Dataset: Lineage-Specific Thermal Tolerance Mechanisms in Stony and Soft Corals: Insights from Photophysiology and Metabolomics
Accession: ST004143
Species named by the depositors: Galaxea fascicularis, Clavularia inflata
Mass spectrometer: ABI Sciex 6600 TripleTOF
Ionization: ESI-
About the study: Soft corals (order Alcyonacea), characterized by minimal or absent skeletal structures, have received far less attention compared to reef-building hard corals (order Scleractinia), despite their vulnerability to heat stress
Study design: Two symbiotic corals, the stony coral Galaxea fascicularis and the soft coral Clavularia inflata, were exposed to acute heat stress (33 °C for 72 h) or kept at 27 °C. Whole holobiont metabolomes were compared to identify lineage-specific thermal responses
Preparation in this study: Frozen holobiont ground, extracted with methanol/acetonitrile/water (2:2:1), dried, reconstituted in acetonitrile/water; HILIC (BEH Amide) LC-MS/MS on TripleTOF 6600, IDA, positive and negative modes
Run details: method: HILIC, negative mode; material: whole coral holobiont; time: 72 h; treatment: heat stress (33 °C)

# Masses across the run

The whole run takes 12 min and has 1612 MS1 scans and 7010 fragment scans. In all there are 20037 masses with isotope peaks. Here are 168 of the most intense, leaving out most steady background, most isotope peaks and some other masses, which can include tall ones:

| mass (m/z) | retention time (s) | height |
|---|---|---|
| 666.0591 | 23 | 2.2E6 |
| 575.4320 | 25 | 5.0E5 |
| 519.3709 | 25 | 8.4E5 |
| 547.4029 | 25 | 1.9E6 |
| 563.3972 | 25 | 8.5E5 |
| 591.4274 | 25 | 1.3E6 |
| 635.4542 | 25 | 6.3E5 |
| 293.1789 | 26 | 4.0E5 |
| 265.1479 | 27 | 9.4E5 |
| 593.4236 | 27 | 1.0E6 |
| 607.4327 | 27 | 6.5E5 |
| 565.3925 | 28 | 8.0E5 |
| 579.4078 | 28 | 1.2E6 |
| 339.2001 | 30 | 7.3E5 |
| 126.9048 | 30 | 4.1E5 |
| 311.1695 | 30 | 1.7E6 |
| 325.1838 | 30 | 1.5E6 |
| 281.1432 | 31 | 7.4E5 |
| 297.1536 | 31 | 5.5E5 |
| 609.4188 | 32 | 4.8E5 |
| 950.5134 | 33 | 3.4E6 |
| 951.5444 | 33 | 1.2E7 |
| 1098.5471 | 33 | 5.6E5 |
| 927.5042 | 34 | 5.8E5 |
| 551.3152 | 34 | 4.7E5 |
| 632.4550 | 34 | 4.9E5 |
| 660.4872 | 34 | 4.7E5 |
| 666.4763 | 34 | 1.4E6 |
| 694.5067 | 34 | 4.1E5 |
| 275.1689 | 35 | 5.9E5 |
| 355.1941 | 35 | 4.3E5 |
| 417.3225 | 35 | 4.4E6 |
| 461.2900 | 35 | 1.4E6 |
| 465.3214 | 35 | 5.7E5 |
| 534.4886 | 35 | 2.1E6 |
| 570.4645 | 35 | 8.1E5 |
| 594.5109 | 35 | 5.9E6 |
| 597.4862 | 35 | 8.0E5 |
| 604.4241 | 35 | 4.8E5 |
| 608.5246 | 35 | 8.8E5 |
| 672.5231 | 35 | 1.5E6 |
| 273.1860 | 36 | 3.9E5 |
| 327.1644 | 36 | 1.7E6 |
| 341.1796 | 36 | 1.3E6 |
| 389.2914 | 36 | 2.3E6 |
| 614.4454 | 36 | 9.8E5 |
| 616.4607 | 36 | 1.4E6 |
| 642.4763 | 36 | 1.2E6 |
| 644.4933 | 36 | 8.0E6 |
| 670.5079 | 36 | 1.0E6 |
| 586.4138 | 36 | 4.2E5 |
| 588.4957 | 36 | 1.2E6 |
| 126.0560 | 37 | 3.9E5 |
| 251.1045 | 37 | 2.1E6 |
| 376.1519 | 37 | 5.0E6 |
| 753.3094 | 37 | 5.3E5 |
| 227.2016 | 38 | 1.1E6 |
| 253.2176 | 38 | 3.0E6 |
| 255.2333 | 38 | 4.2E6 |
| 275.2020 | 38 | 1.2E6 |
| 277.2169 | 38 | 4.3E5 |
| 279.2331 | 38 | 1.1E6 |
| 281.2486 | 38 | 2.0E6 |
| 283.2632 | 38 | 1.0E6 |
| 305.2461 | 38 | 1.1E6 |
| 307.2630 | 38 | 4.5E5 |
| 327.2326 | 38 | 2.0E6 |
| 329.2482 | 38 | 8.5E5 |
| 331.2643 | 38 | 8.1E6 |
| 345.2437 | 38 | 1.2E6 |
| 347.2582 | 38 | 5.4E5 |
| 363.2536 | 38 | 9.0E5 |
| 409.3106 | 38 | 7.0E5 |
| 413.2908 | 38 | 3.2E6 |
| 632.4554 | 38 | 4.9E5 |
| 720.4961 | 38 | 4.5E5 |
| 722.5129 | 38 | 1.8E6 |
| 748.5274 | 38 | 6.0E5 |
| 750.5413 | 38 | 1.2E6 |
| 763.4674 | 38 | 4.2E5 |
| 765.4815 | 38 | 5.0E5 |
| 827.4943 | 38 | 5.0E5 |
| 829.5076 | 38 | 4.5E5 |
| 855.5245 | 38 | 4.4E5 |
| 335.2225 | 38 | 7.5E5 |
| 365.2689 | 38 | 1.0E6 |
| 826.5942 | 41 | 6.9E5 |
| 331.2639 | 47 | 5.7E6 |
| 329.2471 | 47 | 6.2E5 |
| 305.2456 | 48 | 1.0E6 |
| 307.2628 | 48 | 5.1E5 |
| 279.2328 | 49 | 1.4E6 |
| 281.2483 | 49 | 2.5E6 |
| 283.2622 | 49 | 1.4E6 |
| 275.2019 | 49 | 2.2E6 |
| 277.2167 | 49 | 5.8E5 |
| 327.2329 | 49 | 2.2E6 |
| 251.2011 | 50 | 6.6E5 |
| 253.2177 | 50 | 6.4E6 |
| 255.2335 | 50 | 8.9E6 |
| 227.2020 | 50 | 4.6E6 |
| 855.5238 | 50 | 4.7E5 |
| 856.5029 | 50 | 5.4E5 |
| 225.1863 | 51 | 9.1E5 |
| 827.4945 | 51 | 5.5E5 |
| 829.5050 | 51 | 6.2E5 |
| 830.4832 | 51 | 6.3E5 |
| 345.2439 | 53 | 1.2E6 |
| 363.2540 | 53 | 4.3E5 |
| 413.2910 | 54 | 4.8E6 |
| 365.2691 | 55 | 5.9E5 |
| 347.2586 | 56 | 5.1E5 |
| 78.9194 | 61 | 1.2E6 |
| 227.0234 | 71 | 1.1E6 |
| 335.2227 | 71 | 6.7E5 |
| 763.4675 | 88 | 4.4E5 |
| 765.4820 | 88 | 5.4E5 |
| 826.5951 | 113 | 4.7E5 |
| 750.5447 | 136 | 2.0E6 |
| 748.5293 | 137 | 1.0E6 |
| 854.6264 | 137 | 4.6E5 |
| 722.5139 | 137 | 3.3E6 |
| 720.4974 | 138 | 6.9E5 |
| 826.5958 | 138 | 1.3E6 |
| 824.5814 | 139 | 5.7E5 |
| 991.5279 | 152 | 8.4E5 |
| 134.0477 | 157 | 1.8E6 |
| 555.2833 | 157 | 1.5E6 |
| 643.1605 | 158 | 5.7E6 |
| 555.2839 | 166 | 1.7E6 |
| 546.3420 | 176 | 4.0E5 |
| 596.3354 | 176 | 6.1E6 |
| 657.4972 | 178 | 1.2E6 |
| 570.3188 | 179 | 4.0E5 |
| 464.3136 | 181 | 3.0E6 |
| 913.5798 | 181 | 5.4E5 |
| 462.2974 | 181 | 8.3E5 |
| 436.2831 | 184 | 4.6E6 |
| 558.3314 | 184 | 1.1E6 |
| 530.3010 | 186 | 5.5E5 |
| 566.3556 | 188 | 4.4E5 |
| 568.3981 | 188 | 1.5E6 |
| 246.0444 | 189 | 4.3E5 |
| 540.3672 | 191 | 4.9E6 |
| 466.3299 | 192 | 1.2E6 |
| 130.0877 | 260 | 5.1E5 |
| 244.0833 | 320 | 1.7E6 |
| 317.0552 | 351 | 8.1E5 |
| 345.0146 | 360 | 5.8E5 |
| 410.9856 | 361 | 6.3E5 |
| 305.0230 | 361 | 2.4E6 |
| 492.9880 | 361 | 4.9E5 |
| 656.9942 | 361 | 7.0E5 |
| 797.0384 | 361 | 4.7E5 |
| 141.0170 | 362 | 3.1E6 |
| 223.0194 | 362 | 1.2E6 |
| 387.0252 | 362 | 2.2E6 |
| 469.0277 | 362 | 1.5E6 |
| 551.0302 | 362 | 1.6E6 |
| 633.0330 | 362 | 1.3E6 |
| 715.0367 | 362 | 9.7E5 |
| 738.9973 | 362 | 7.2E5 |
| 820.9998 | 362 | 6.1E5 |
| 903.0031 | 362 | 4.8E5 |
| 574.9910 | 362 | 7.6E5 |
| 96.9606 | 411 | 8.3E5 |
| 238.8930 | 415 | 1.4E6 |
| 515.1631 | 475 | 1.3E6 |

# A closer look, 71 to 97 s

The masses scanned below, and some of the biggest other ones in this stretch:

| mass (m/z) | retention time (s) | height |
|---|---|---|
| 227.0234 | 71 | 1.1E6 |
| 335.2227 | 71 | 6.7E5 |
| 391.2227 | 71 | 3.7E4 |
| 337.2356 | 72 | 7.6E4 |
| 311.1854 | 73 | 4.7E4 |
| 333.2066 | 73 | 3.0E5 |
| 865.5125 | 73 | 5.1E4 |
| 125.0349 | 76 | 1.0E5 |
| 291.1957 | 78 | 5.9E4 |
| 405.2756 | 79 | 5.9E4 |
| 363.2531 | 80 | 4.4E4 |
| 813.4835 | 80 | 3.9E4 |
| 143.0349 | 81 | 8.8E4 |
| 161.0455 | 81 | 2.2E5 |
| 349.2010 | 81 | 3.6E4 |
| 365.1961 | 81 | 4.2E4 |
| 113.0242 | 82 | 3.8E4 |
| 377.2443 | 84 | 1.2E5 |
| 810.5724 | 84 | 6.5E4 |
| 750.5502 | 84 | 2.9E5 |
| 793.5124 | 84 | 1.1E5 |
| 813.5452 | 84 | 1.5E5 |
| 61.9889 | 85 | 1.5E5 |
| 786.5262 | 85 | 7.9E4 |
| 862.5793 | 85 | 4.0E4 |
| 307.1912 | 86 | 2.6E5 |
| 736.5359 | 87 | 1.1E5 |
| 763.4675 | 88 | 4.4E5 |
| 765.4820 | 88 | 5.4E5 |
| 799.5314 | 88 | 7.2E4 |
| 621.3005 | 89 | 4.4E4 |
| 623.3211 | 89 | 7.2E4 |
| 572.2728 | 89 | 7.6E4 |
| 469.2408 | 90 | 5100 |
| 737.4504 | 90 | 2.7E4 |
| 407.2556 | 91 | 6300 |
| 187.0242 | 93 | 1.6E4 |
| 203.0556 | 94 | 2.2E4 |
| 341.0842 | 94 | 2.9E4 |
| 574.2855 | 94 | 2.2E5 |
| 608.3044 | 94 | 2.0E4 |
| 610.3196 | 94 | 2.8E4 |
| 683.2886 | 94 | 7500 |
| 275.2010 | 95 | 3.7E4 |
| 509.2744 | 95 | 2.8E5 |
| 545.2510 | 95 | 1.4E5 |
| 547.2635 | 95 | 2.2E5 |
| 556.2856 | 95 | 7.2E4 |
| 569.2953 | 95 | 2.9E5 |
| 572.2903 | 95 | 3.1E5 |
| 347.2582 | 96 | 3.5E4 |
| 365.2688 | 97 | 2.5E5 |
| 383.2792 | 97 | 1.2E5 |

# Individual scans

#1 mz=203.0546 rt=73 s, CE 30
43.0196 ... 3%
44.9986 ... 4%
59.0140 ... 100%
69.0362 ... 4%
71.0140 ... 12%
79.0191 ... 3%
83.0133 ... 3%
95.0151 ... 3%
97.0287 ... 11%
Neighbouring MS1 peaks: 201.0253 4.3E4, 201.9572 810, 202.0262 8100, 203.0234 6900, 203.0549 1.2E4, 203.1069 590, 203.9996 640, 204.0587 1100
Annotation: Peaks explained: 97.0287 C5H5O2-, 71.0140 C3H3O2-, 59.0140 C2H3O2-. Ion formula C8H11O6-; adduct and structure open. (p = 1.00).
Chance of each structure for C8H12O6 [M-H]-:
CC(=O)OC1C2OCC(O2)C(O)C1O, p=10%
CC(=O)OC1C(O)C2COC(O2)C1O, p=10%
not listed, p=80%

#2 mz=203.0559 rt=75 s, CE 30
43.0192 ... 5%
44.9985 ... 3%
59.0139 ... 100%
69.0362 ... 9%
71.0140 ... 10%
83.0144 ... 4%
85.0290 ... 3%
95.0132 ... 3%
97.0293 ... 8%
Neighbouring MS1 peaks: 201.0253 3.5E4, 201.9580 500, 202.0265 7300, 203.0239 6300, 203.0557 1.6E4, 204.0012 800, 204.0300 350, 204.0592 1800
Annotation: Fragment formulas: 97.0293 C5H5O2-, 71.0140 C3H3O2-, 59.0139 C2H3O2-, 43.0192 C2H3O-. Ion formula C8H11O6-; adduct and structure open. (p = 1.00).
Chance of each structure for C8H12O6 [M-H]-:
CC(=O)OC1C2OCC(O2)C(O)C1O, p=10%
CC(=O)OC1C(O)C2COC(O2)C1O, p=10%
not listed, p=80%

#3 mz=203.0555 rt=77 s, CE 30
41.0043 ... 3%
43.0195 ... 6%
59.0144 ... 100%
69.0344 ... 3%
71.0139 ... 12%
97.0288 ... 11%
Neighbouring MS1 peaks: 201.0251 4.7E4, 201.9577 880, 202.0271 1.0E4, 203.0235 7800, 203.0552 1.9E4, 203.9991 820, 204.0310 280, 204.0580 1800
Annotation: Ion formula C8H11O6-; adduct and structure open. (p = 1.00).
Chance of each structure for C8H12O6 [M-H]-:
CC(=O)OC1C2OCC(O2)C(O)C1O, p=10%
CC(=O)OC1C(O)C2COC(O2)C1O, p=10%
not listed, p=80%

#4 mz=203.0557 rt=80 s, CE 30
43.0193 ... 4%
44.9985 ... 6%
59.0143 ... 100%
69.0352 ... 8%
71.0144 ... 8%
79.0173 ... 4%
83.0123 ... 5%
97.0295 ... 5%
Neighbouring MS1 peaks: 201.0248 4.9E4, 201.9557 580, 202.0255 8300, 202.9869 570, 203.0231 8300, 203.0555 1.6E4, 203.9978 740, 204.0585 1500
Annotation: Assigned ions: 71.0144 C3H3O2-, 69.0352 C4H5O-, 59.0143 C2H3O2-, 44.9985 CHO2-. Ion formula C8H11O6-; adduct and structure open. (p = 1.00).
Chance of each structure for C8H12O6 [M-H]-:
CC(=O)OC1C2OCC(O2)C(O)C1O, p=10%
CC(=O)OC1C(O)C2COC(O2)C1O, p=10%
not listed, p=80%

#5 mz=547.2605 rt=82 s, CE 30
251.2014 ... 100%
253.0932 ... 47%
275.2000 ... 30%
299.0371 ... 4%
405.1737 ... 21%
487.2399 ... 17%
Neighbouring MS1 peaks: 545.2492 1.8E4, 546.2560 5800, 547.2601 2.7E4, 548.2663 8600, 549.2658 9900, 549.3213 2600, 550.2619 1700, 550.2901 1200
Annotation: Precursor loses C2H4O2 to 487.2399. Candidate ion formulas, none certain: C23H39N4O11-, score 0.09. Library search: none.

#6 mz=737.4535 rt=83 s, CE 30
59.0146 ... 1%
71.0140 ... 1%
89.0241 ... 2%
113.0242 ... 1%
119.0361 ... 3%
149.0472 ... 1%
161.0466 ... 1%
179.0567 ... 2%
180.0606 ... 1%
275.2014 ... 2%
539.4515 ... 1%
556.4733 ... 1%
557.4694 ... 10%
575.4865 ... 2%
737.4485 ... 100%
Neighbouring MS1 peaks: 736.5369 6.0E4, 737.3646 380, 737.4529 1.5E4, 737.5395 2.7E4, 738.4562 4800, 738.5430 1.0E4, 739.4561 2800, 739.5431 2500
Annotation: By mass alone: 113.0242 C5H5O3-, 89.0241 C3H5O3-, 71.0140 C3H3O2-, 59.0146 C2H3O2-. Commonly read as 89.0241 (lactate), though other structures fit. Formula: undetermined. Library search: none. The spectrum may be mixed.

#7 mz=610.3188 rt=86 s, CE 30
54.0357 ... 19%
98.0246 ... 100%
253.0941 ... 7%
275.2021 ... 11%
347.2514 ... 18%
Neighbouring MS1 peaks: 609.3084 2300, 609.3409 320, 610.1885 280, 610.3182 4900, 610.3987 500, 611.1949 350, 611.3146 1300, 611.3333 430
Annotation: By mass alone: 98.0246 C4H4NO2-, 54.0357 C3H4N-. Formula: undetermined. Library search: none.

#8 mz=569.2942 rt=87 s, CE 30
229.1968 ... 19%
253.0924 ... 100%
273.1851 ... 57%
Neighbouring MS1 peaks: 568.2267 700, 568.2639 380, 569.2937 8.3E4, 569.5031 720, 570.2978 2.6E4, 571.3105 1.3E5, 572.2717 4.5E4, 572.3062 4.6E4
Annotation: Fragment formulas: 273.1851 C18H25O2-, 253.0924 C9H17O8-, 229.1968 C17H25-. Tentatively the lipid MGMG 18:5 (C27H42O9, [M+CH3COO]-). (p = 0.57)

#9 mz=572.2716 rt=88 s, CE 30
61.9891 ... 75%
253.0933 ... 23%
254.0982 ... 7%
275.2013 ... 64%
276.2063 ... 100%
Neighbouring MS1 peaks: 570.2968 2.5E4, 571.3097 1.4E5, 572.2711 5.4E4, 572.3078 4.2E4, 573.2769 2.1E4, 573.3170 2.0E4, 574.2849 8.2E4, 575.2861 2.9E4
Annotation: Formula: undetermined. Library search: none.

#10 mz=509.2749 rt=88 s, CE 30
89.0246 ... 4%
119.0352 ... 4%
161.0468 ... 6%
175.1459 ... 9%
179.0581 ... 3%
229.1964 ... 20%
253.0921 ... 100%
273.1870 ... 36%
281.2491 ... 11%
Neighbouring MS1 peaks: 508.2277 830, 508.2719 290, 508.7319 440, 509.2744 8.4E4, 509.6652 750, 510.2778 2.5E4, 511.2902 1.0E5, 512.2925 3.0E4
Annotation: Comes out with scan 8, and together they fit one molecule, C27H42O9, as [M+CH3COO]- there and [M-H]- here. Fragment formulas: 281.2491 C18H33O2-, 273.1870 C18H25O2-, 253.0921 C9H17O8-, 229.1964 C17H25-. Probably MGMG 18:5, C27H42O9, as [M-H]-. (p = 0.80)

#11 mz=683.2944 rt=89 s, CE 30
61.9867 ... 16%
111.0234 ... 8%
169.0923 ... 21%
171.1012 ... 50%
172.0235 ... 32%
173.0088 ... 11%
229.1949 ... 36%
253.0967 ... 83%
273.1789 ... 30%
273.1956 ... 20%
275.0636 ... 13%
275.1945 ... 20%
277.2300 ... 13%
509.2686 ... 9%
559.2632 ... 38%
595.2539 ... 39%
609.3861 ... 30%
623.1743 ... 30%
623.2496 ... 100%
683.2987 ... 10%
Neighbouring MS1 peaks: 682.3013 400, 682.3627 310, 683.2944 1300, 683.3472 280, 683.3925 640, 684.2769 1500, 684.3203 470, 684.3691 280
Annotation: Peaks explained: 229.1949 C17H25-, 173.0088 C6H5O6-. Precursor ion composition C32H40FN8O8-; no structure assigned.

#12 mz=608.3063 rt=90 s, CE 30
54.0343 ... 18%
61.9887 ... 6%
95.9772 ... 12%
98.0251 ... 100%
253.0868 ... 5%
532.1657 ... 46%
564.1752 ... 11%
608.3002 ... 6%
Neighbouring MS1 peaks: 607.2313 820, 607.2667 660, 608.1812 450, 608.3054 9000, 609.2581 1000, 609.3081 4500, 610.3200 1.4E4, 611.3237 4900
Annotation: By mass alone: 98.0251 C4H4NO2-, 54.0343 C3H4N-. Formula: undetermined. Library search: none.

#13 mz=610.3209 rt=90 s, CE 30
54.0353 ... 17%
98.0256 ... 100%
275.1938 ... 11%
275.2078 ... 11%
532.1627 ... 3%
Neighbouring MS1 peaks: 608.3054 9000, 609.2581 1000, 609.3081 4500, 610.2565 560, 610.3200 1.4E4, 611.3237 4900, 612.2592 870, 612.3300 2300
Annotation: By mass alone: 98.0256 C4H4NO2-, 54.0353 C3H4N-. Formula: undetermined. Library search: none.

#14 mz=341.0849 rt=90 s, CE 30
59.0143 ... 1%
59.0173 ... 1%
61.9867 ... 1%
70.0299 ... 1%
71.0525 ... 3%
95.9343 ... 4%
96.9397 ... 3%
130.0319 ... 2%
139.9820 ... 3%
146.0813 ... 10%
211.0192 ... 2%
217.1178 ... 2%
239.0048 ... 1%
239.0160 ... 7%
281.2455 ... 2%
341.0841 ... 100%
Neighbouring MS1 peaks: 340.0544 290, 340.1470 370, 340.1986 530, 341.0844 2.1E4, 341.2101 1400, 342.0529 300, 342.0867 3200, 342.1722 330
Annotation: Assigned product ions: 239.0160 C6H11N2O4S2-, 146.0813 C6H12NO3-. Likely formula C11H22N2O6S2 ([M-H]-, ion C11H21N2O6S2-). (p = 0.96). Class: Carboxylic acids and derivatives.
Chance of each structure for C11H22N2O6S2 [M-H]-:
CC(C)(CO)C(O)C(=O)NCCC(=O)NCCS(=O)(=O)S (in silico), p=12%
not listed, p=88%

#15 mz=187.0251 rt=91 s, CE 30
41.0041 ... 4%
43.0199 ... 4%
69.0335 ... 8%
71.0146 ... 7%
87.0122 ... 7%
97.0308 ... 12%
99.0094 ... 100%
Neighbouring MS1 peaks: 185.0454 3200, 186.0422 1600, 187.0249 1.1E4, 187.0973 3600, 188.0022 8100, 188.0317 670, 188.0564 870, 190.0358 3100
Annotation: Assigned ions: 99.0094 C4H3O3-, 71.0146 C3H3O2-, 69.0335 C4H5O-. Ion formula C7H7O6-; adduct and structure open. (p = 1.00)

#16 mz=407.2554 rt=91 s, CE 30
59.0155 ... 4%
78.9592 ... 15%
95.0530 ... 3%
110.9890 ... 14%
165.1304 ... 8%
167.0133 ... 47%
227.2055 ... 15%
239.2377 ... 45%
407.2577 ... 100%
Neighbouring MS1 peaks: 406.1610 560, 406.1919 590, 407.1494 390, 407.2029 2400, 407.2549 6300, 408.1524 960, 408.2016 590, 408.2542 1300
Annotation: Assigned ions: 239.2377 C16H31O-, 78.9592 O3P-. Ion formula C20H40O6P-; adduct and structure open.

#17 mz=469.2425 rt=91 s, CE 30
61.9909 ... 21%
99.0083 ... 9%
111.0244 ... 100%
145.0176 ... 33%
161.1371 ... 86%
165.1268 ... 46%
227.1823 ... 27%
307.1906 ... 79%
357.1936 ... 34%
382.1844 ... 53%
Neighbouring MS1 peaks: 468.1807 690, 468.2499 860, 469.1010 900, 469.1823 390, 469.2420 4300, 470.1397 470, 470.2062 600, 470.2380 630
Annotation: Precursor loses C6H10O5 to 307.1906. By mass alone: 99.0083 C4H3O3-. Formula: undetermined. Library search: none.

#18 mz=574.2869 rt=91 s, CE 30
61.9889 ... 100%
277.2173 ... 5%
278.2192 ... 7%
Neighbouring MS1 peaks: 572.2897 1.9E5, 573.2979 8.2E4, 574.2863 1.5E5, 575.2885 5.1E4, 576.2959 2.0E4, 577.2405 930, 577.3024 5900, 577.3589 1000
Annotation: Formula: undetermined. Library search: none.

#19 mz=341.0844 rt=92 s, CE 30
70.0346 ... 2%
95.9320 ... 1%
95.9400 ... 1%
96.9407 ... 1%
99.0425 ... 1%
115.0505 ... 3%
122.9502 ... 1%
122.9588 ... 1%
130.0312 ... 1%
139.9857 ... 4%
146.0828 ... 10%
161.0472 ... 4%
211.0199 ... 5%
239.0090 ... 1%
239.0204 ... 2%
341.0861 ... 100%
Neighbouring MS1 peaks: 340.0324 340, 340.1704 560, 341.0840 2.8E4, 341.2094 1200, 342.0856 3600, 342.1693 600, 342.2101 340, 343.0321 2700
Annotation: Peaks explained: 161.0472 C7H13S2-, 146.0828 C6H12NO3-, 139.9857 C2H6NO2S2-, 122.9588 C2H3O2S2-, 115.0505 C4H7N2O2-. Likely formula C11H22N2O6S2 ([M-H]-, ion C11H21N2O6S2-). (p = 0.94). Class: Carboxylic acids and derivatives.
Chance of each structure for C11H22N2O6S2 [M-H]-:
CC(C)(CO)C(O)C(=O)NCCC(=O)NCCS(=O)(=O)S (in silico), p=12%
not listed, p=88%

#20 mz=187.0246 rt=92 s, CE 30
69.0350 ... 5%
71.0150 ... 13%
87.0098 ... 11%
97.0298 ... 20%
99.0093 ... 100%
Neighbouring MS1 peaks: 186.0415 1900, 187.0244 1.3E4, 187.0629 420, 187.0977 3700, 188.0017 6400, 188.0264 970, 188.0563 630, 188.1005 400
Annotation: Assigned product ions: 99.0093 C4H3O3-, 97.0298 C5H5O2-, 71.0150 C3H3O2-. Ion formula C7H7O6-; adduct and structure open. (p = 1.00)

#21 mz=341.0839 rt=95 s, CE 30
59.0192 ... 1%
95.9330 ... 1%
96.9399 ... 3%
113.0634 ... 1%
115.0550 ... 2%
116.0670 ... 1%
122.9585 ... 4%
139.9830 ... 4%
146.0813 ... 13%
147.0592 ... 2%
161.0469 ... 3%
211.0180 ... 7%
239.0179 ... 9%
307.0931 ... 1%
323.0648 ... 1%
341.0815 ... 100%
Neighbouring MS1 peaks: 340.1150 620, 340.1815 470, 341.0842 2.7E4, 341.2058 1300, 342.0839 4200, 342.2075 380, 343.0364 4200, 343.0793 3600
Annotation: By mass alone: 146.0813 C6H12NO3-, 115.0550 C9H7-. Candidate ion formulas, none certain: C11H21N2O6S2-, score 0.16. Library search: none.

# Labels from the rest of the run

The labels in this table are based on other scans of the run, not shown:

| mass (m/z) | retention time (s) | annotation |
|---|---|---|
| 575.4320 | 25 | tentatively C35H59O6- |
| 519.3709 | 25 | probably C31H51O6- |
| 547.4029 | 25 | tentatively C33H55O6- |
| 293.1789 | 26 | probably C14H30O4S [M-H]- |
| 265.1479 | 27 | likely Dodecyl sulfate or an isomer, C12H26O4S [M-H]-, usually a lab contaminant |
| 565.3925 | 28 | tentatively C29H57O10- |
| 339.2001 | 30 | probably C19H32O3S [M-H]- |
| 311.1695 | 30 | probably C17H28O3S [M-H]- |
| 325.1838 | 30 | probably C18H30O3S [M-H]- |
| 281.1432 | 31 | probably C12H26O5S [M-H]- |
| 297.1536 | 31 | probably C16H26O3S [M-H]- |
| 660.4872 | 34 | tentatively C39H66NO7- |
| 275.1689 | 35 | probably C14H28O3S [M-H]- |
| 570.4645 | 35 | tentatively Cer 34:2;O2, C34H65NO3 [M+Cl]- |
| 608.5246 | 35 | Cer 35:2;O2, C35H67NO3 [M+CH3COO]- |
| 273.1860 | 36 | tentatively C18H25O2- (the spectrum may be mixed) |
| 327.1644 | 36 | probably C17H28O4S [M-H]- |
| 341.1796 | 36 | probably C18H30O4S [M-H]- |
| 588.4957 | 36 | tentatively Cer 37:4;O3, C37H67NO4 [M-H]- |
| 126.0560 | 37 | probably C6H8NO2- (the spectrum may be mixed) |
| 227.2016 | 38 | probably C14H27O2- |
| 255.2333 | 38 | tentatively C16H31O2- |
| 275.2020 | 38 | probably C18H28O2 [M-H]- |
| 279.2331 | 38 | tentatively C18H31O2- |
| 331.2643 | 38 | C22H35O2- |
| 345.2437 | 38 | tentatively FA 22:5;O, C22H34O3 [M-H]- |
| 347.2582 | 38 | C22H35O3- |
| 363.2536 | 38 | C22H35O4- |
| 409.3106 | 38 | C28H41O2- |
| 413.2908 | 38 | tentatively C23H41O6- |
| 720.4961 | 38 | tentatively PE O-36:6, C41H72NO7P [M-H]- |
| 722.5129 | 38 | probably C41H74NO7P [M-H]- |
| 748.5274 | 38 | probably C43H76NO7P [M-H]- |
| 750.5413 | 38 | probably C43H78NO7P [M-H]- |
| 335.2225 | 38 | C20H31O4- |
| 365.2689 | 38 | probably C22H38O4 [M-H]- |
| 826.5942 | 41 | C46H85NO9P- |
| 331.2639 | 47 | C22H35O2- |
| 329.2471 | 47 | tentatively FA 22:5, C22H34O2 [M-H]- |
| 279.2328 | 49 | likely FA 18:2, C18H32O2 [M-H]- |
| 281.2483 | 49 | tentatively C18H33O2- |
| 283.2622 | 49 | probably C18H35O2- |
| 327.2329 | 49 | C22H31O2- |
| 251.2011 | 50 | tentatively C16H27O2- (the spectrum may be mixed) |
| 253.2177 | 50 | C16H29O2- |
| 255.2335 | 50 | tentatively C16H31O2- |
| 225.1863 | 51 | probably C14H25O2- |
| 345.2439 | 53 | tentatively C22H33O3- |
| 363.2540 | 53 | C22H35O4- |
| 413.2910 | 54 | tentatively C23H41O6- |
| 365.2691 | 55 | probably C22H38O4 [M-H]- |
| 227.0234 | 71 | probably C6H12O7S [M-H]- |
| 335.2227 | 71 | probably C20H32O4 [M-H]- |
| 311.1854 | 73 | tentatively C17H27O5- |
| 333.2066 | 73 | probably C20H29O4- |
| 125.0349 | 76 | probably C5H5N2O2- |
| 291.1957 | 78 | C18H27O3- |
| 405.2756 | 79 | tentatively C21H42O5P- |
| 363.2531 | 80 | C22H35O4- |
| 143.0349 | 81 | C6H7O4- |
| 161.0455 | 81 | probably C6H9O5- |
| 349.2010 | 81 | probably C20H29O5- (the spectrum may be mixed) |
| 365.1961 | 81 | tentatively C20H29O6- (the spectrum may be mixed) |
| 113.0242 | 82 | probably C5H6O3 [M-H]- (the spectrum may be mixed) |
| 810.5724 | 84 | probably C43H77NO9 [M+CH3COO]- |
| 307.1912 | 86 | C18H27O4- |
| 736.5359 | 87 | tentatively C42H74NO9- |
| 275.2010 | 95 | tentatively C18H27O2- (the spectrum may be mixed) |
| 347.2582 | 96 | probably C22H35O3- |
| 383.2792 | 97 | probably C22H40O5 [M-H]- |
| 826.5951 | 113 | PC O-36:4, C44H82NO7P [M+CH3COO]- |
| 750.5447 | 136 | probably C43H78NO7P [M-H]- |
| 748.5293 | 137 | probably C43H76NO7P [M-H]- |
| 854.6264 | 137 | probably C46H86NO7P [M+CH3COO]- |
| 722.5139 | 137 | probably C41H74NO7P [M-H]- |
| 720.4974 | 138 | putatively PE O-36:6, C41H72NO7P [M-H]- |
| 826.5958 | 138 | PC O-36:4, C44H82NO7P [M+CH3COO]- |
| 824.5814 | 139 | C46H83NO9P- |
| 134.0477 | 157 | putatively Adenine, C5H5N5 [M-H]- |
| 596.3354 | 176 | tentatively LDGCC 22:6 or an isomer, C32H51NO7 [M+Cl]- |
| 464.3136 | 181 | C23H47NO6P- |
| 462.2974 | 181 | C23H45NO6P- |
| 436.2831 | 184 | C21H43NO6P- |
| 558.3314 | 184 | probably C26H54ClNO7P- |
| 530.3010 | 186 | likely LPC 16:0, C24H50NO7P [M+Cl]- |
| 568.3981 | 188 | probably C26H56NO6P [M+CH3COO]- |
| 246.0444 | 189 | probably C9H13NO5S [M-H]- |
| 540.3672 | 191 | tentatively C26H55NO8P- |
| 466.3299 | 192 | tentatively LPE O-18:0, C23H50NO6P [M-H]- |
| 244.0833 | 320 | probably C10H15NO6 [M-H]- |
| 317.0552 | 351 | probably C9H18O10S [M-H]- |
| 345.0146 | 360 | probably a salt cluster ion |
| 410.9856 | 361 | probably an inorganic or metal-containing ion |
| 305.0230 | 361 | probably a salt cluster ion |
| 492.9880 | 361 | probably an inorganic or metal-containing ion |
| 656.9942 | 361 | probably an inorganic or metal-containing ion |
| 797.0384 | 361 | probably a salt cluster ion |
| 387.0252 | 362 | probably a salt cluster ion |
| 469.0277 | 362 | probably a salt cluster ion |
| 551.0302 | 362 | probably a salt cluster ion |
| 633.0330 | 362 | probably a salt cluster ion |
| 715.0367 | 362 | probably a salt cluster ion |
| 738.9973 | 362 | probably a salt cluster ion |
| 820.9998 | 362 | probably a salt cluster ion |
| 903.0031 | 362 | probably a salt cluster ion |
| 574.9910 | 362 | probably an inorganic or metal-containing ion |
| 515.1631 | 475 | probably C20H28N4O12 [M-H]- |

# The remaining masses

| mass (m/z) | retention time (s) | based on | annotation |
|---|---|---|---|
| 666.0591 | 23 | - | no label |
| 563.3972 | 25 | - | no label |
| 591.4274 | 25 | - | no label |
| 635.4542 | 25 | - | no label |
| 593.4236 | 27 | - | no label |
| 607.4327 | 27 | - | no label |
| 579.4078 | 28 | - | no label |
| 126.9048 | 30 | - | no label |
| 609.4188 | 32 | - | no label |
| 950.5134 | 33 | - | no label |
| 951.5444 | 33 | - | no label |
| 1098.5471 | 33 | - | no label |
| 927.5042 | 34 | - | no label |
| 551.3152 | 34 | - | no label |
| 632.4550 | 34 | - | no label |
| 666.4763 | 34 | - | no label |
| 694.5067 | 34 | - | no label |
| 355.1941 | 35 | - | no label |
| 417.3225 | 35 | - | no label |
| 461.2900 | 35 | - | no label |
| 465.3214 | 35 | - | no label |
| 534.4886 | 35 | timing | probably [M-H]- of the molecule that gives 570.4645 (tentatively Cer 34:2;O2) |
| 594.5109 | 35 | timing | probably [M+HCOO]- of the molecule that gives 608.5246 (Cer 35:2;O2) |
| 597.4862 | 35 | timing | probably [M+NO3]- of the molecule that gives 570.4645 (tentatively Cer 34:2;O2) |
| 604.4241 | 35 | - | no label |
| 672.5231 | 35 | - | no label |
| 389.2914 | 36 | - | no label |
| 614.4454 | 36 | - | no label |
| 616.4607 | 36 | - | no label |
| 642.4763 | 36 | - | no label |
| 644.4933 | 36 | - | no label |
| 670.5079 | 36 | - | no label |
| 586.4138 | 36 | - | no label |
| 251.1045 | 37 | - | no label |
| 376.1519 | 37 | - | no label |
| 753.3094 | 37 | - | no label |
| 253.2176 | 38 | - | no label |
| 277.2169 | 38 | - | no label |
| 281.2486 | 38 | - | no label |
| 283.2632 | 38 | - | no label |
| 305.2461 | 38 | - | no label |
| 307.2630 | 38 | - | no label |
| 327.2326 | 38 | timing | probably [M-H-H2O]- of the molecule that gives 345.2437 (tentatively FA 22:5;O) |
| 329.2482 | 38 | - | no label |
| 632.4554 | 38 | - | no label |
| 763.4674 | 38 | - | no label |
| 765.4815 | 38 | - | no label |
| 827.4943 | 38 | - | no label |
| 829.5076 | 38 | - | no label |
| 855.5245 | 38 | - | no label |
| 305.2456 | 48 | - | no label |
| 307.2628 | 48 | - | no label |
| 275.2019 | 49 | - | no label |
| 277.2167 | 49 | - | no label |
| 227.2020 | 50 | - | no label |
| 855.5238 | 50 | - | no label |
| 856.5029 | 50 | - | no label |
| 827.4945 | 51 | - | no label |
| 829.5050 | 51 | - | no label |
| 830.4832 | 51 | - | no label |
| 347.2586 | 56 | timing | probably [M-H-H2O]- of the molecule that gives 365.2691 (C22H38O4) |
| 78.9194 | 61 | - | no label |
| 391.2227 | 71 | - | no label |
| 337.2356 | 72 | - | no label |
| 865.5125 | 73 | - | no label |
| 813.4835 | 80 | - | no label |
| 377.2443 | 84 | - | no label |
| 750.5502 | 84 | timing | probably [M-H]- of the molecule that gives 810.5724 (C43H77NO9) |
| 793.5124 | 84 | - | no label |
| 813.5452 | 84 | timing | probably [M+NO3]- of the molecule that gives 810.5724 (C43H77NO9) |
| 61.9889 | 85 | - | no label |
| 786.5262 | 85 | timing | probably [M+Cl]- of the molecule that gives 810.5724 (C43H77NO9) |
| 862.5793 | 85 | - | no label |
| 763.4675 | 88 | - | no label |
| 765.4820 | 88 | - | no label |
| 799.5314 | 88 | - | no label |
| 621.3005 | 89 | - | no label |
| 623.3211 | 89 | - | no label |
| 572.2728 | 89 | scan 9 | no label |
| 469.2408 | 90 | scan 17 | no label |
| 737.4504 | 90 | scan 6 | no label |
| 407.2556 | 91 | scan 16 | probably C20H40O6P- |
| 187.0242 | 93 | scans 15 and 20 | C7H7O6- |
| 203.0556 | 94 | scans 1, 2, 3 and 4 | C8H11O6- |
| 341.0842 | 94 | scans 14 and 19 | probably C11H22N2O6S2 [M-H]- |
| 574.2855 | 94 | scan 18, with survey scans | probably an isotope peak of 572.2903 |
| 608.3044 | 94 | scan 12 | no label |
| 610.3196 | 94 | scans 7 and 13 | no label |
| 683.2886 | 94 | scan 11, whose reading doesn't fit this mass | no label |
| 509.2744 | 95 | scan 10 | likely MGMG 18:5, C27H42O9 [M-H]- |
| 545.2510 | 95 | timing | probably [M+Cl]- of the molecule that gives 509.2744 (likely MGMG 18:5) |
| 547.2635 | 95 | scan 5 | no label |
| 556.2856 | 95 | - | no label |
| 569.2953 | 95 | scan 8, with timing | probably [M+CH3COO]- of the molecule that gives 509.2744 (likely MGMG 18:5) |
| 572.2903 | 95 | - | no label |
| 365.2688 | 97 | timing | probably [M-H-H2O]- of the molecule that gives 383.2792 (C22H40O5) |
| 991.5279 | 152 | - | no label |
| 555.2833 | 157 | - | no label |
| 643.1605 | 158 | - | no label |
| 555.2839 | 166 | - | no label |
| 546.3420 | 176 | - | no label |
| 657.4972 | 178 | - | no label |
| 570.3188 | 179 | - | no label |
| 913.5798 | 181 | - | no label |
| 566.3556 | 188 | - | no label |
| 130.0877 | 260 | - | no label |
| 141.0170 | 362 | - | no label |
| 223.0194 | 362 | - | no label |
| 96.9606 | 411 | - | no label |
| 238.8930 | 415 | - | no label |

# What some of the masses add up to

- At 35 s, 2 masses probably come from one molecule, Cer 35:2;O2 (C35H67NO3): 608.5246 [M+CH3COO]- and 594.5109 [M+HCOO]-.
- At 35 s, 3 masses probably come from one molecule, tentatively Cer 34:2;O2 (C34H65NO3): 570.4645 [M+Cl]-, 534.4886 [M-H]- and 597.4862 [M+NO3]-.
- At 38 s, 2 masses probably come from one molecule, tentatively FA 22:5;O (C22H34O3): 345.2437 [M-H]- and 327.2326 [M-H-H2O]-.
- At 55 s, 2 masses probably come from one molecule, C22H38O4: 365.2691 [M-H]- and 347.2586 [M-H-H2O]-.
- At 84 s, 4 masses probably come from one molecule, C43H77NO9: 810.5724 [M+CH3COO]-, 750.5502 [M-H]-, 786.5262 [M+Cl]- and 813.5452 [M+NO3]-.
- At 95 s, 3 masses probably come from one molecule, likely MGMG 18:5 (C27H42O9): 509.2744 [M-H]-, 569.2953 [M+CH3COO]- and 545.2510 [M+Cl]-.
- At 97 s, 2 masses probably come from one molecule, C22H40O5: 383.2792 [M-H]- and 365.2688 [M-H-H2O]-.